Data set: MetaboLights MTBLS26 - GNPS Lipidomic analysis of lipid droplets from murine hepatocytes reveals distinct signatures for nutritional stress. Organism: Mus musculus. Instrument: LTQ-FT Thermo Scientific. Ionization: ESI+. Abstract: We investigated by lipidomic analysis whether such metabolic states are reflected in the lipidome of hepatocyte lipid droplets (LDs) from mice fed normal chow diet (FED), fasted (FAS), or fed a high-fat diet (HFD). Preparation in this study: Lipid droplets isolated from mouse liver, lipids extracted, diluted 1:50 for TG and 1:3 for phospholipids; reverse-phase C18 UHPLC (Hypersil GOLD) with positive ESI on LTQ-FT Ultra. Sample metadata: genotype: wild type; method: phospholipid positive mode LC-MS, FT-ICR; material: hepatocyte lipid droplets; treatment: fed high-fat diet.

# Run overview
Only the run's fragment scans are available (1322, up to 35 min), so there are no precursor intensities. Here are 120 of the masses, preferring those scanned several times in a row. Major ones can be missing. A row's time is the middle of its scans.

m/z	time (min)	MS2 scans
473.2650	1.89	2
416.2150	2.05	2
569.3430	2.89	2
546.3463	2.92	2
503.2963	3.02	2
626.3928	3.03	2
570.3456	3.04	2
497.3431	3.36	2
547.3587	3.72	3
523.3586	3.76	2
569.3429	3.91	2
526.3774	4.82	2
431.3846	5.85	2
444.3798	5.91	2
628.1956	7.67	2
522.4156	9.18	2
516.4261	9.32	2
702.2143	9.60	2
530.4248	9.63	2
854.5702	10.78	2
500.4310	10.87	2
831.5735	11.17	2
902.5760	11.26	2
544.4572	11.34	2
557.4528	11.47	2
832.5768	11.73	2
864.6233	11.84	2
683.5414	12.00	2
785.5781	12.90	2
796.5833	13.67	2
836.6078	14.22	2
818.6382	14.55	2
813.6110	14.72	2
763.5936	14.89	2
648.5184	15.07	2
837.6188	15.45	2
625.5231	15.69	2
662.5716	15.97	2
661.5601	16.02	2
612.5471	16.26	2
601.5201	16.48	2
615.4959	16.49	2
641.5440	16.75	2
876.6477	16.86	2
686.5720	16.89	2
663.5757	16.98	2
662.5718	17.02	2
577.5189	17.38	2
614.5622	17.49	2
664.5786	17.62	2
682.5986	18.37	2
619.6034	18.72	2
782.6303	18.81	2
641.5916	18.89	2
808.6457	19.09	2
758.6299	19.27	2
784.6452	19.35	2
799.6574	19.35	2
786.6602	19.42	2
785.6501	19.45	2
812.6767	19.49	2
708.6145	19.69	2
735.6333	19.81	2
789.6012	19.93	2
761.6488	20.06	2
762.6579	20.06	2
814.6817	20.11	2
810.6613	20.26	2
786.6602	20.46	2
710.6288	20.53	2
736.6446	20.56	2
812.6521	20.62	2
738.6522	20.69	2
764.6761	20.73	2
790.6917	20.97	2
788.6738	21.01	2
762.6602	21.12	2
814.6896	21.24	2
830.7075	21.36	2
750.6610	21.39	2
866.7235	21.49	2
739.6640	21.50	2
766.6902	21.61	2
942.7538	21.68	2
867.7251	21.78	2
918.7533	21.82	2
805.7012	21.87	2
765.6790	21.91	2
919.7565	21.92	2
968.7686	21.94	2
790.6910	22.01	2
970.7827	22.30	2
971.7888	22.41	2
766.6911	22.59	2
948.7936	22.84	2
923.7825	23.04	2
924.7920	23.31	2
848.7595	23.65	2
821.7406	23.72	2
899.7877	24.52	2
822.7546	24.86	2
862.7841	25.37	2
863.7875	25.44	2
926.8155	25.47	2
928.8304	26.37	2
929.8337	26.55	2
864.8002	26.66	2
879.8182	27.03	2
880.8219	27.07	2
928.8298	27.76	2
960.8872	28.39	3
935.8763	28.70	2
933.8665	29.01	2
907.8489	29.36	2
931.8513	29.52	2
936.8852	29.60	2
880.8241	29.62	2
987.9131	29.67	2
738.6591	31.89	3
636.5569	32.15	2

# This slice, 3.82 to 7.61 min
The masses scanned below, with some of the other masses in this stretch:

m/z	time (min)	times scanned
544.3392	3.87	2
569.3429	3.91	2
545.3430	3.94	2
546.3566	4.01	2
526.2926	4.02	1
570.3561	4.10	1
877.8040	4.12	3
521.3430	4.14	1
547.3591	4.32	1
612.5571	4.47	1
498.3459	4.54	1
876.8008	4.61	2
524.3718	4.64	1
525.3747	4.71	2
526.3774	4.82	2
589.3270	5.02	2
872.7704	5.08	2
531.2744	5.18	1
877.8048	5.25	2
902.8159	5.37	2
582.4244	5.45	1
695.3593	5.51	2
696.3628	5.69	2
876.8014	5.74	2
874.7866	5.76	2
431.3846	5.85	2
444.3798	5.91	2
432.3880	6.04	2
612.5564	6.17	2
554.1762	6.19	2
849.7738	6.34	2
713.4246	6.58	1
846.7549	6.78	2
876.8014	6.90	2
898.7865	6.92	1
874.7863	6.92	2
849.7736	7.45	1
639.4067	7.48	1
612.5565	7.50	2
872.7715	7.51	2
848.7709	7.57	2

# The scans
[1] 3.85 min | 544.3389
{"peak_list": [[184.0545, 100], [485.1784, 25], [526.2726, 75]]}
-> Tentative composition C28H51NO7P+. This scan alone may not settle the call. Some main peaks are unassigned, so the spectrum may be mixed.

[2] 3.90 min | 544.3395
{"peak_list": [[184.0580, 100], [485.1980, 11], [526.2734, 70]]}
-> Tentative composition C28H51NO7P+. This scan alone may not settle the call.

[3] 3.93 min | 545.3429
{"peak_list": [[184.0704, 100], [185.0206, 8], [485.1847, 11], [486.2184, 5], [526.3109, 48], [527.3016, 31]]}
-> Tentative composition C28H51NO7P+. What was isolated is the M+1 isotope of that ion.

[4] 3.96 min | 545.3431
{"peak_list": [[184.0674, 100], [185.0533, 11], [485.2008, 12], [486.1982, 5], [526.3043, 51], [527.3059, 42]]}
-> Tentative composition C28H51NO7P+. What was isolated is the M+1 isotope of that ion.

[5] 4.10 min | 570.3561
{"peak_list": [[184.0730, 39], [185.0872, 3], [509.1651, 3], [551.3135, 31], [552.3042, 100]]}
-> Tentative composition C30H53NO7P+. Some main peaks are unassigned, so the spectrum may be mixed.

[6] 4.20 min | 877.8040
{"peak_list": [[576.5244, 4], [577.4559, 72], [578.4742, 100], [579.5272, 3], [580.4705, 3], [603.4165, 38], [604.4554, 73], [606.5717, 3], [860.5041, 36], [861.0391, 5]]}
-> Tentative composition C55H106NO6+. What was isolated is the M+1 isotope of that ion.

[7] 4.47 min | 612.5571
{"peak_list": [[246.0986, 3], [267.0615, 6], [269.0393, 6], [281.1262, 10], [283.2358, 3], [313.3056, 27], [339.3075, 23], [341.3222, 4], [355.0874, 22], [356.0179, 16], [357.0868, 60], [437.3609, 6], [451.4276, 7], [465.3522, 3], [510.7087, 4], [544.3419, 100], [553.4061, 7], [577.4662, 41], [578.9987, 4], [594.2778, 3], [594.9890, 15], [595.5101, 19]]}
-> Tentative composition C37H74NO5+. Some main peaks are unassigned, so the spectrum may be mixed.

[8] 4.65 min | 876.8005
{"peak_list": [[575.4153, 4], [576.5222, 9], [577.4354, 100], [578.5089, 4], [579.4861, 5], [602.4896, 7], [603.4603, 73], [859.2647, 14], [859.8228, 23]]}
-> Tentative composition C55H106NO6+. This scan alone may not settle the call. Some main peaks are unassigned, so the spectrum may be mixed.

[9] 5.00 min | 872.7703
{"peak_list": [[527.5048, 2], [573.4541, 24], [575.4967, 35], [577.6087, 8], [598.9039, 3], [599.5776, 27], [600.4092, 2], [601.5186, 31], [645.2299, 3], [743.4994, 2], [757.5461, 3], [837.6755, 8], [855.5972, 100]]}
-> Ion formula C55H102NO6+; adduct and structure open. Some main peaks are unassigned, so the spectrum may be mixed.

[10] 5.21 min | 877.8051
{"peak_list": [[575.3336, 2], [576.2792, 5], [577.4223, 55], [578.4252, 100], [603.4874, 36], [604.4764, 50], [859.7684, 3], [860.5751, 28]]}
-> Tentative composition C55H106NO6+. What was isolated is the M+1 isotope of that ion.

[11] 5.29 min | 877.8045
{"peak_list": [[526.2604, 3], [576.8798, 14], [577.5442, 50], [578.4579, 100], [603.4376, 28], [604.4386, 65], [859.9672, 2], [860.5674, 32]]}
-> Tentative composition C55H106NO6+. What was isolated is the M+1 isotope of that ion.

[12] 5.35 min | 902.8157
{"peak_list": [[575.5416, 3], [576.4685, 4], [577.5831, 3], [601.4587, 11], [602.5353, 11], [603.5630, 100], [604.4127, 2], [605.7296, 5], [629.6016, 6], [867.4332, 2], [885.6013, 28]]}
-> Tentative composition C57H108NO6+.
Fragment ions:
602.5353 C35H72NO6+
629.6016 C39H81O5+

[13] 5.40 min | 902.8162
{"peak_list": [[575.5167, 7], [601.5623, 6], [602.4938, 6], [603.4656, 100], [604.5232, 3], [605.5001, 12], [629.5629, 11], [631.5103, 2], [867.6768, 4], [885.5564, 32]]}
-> Tentative composition C57H108NO6+. Some main peaks are unassigned, so the spectrum may be mixed.

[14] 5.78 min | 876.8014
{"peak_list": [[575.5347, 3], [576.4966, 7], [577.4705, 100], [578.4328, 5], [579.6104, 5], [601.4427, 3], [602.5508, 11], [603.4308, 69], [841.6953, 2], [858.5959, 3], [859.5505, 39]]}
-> Tentative composition C55H106NO6+.
Fragment ions:
576.4966 C36H66NO4+
579.6104 C39H79O2+
602.5508 C39H72NO3+

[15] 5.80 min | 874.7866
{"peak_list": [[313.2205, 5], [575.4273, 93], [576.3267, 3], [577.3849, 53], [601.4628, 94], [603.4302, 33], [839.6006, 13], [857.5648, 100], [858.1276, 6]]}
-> Tentative composition C55H104NO6+. Some main peaks are unassigned, so the spectrum may be mixed.

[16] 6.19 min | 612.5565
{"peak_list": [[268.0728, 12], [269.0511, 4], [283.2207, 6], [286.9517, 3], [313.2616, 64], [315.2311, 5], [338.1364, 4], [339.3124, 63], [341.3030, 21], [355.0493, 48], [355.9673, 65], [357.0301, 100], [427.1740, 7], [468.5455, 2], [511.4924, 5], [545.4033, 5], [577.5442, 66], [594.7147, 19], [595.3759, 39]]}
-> Tentative composition C37H74NO5+. Some main peaks are unassigned, so the spectrum may be mixed.

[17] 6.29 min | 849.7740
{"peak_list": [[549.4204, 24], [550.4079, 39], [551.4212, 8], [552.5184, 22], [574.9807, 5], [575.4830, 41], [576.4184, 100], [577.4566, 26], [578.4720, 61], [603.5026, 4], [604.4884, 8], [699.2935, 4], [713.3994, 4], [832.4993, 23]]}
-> Tentative composition C53H102NO6+. What was isolated is the M+1 isotope of that ion.

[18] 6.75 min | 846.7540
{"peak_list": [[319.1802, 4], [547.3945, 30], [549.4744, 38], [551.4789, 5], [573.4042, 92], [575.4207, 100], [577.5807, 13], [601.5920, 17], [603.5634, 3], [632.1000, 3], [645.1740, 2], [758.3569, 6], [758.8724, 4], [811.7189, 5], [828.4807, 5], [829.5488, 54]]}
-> Tentative composition C53H100NO6+. This scan alone may not settle the call. Some main peaks are unassigned, so the spectrum may be mixed.

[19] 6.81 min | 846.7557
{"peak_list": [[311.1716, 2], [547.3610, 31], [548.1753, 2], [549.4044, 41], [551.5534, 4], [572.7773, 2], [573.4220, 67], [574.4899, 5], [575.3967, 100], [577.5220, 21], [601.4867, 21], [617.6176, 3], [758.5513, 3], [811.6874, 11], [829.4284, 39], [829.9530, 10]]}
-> Tentative composition C53H100NO6+. Some main peaks are unassigned, so the spectrum may be mixed.

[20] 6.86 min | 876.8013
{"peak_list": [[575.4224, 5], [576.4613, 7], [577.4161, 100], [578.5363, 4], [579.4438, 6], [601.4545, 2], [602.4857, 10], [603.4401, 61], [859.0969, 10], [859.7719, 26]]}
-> Tentative composition C55H106NO6+. This scan alone may not settle the call. Some main peaks are unassigned, so the spectrum may be mixed.

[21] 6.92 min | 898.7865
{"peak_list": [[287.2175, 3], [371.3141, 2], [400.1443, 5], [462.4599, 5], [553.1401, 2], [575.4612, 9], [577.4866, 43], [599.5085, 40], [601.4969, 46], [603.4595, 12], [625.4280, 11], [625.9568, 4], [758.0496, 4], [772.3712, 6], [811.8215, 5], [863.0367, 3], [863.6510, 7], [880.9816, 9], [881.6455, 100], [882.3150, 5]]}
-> Tentative composition C57H104NO6+. Some main peaks are unassigned, so the spectrum may be mixed.

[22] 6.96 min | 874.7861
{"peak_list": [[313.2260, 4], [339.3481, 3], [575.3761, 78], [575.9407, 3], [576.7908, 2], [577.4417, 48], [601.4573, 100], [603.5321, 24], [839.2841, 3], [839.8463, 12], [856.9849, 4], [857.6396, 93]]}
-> Tentative composition C55H104NO6+. Some main peaks are unassigned, so the spectrum may be mixed.

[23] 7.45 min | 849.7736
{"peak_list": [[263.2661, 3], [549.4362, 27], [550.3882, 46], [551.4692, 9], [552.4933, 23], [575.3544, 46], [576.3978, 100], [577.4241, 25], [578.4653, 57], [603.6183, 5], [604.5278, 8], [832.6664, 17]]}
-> Tentative composition C53H102NO6+. What was isolated is the M+1 isotope of that ion.

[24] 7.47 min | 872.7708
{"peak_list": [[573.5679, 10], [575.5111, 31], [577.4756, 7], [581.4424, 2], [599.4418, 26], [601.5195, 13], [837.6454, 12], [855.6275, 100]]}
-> Tentative composition C55H102NO6+. Some main peaks are unassigned, so the spectrum may be mixed.

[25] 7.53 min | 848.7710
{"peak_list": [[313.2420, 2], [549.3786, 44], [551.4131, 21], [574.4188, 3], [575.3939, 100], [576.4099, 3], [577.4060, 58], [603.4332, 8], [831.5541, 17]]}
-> Tentative composition C53H102NO6+. This scan alone may not settle the call. Some main peaks are unassigned, so the spectrum may be mixed.

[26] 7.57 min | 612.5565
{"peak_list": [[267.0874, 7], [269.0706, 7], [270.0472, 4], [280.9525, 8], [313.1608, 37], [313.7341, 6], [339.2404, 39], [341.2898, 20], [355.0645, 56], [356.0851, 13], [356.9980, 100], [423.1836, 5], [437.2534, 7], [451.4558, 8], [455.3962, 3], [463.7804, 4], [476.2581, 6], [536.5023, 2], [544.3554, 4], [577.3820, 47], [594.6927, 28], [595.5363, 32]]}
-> Tentative composition C37H74NO5+. This scan alone may not settle the call. Some main peaks are unassigned, so the spectrum may be mixed.

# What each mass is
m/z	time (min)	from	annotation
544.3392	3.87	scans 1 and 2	tentatively C28H51NO7P+ (the spectrum may be mixed)
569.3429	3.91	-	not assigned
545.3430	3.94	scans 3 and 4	perhaps an isotope peak of C28H51NO7P+
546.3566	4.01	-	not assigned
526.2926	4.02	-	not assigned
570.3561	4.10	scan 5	tentatively C30H53NO7P+ (the spectrum may be mixed)
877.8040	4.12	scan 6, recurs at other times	perhaps an isotope peak of C55H106NO6+ (perhaps background, or a peak's tail)
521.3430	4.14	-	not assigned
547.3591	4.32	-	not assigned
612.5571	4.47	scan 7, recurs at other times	tentatively C37H74NO5+ (the spectrum may be mixed) (perhaps background, or a peak's tail)
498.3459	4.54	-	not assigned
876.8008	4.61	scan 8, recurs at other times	tentatively C55H106NO6+ (the spectrum may be mixed) (perhaps background, or a peak's tail)
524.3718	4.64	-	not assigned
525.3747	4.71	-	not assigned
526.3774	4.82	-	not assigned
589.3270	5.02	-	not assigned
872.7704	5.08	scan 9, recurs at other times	probably C55H102NO6+ (the spectrum may be mixed) (perhaps background, or a peak's tail)
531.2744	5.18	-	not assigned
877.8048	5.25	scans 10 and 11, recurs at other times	perhaps an isotope peak of C55H106NO6+ (perhaps background, or a peak's tail)
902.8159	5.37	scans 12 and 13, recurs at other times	tentatively C57H108NO6+ (perhaps background, or a peak's tail)
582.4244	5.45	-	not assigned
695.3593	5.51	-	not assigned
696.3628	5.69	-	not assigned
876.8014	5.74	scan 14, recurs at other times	tentatively C55H106NO6+ (perhaps background, or a peak's tail)
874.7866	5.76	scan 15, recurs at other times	tentatively C55H104NO6+ (the spectrum may be mixed) (perhaps background, or a peak's tail)
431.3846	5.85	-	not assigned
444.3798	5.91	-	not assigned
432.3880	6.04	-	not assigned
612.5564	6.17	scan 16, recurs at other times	tentatively C37H74NO5+ (the spectrum may be mixed) (perhaps background, or a peak's tail)
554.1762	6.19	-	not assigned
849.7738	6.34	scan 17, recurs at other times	perhaps an isotope peak of C53H102NO6+ (perhaps background, or a peak's tail)
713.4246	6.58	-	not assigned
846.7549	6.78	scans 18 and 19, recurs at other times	tentatively C53H100NO6+ (the spectrum may be mixed) (perhaps background, or a peak's tail)
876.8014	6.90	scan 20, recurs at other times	tentatively C55H106NO6+ (the spectrum may be mixed) (perhaps background, or a peak's tail)
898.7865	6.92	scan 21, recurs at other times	tentatively C57H104NO6+ (the spectrum may be mixed) (perhaps background, or a peak's tail)
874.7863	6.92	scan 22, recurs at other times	tentatively C55H104NO6+ (the spectrum may be mixed) (perhaps background, or a peak's tail)
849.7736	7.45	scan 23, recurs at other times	perhaps an isotope peak of C53H102NO6+ (perhaps background, or a peak's tail)
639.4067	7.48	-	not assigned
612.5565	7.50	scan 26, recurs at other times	tentatively C37H74NO5+ (the spectrum may be mixed) (perhaps background, or a peak's tail)
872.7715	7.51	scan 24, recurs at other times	tentatively C55H102NO6+ (the spectrum may be mixed) (perhaps background, or a peak's tail)
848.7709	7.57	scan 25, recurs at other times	tentatively C53H102NO6+ (the spectrum may be mixed) (perhaps background, or a peak's tail)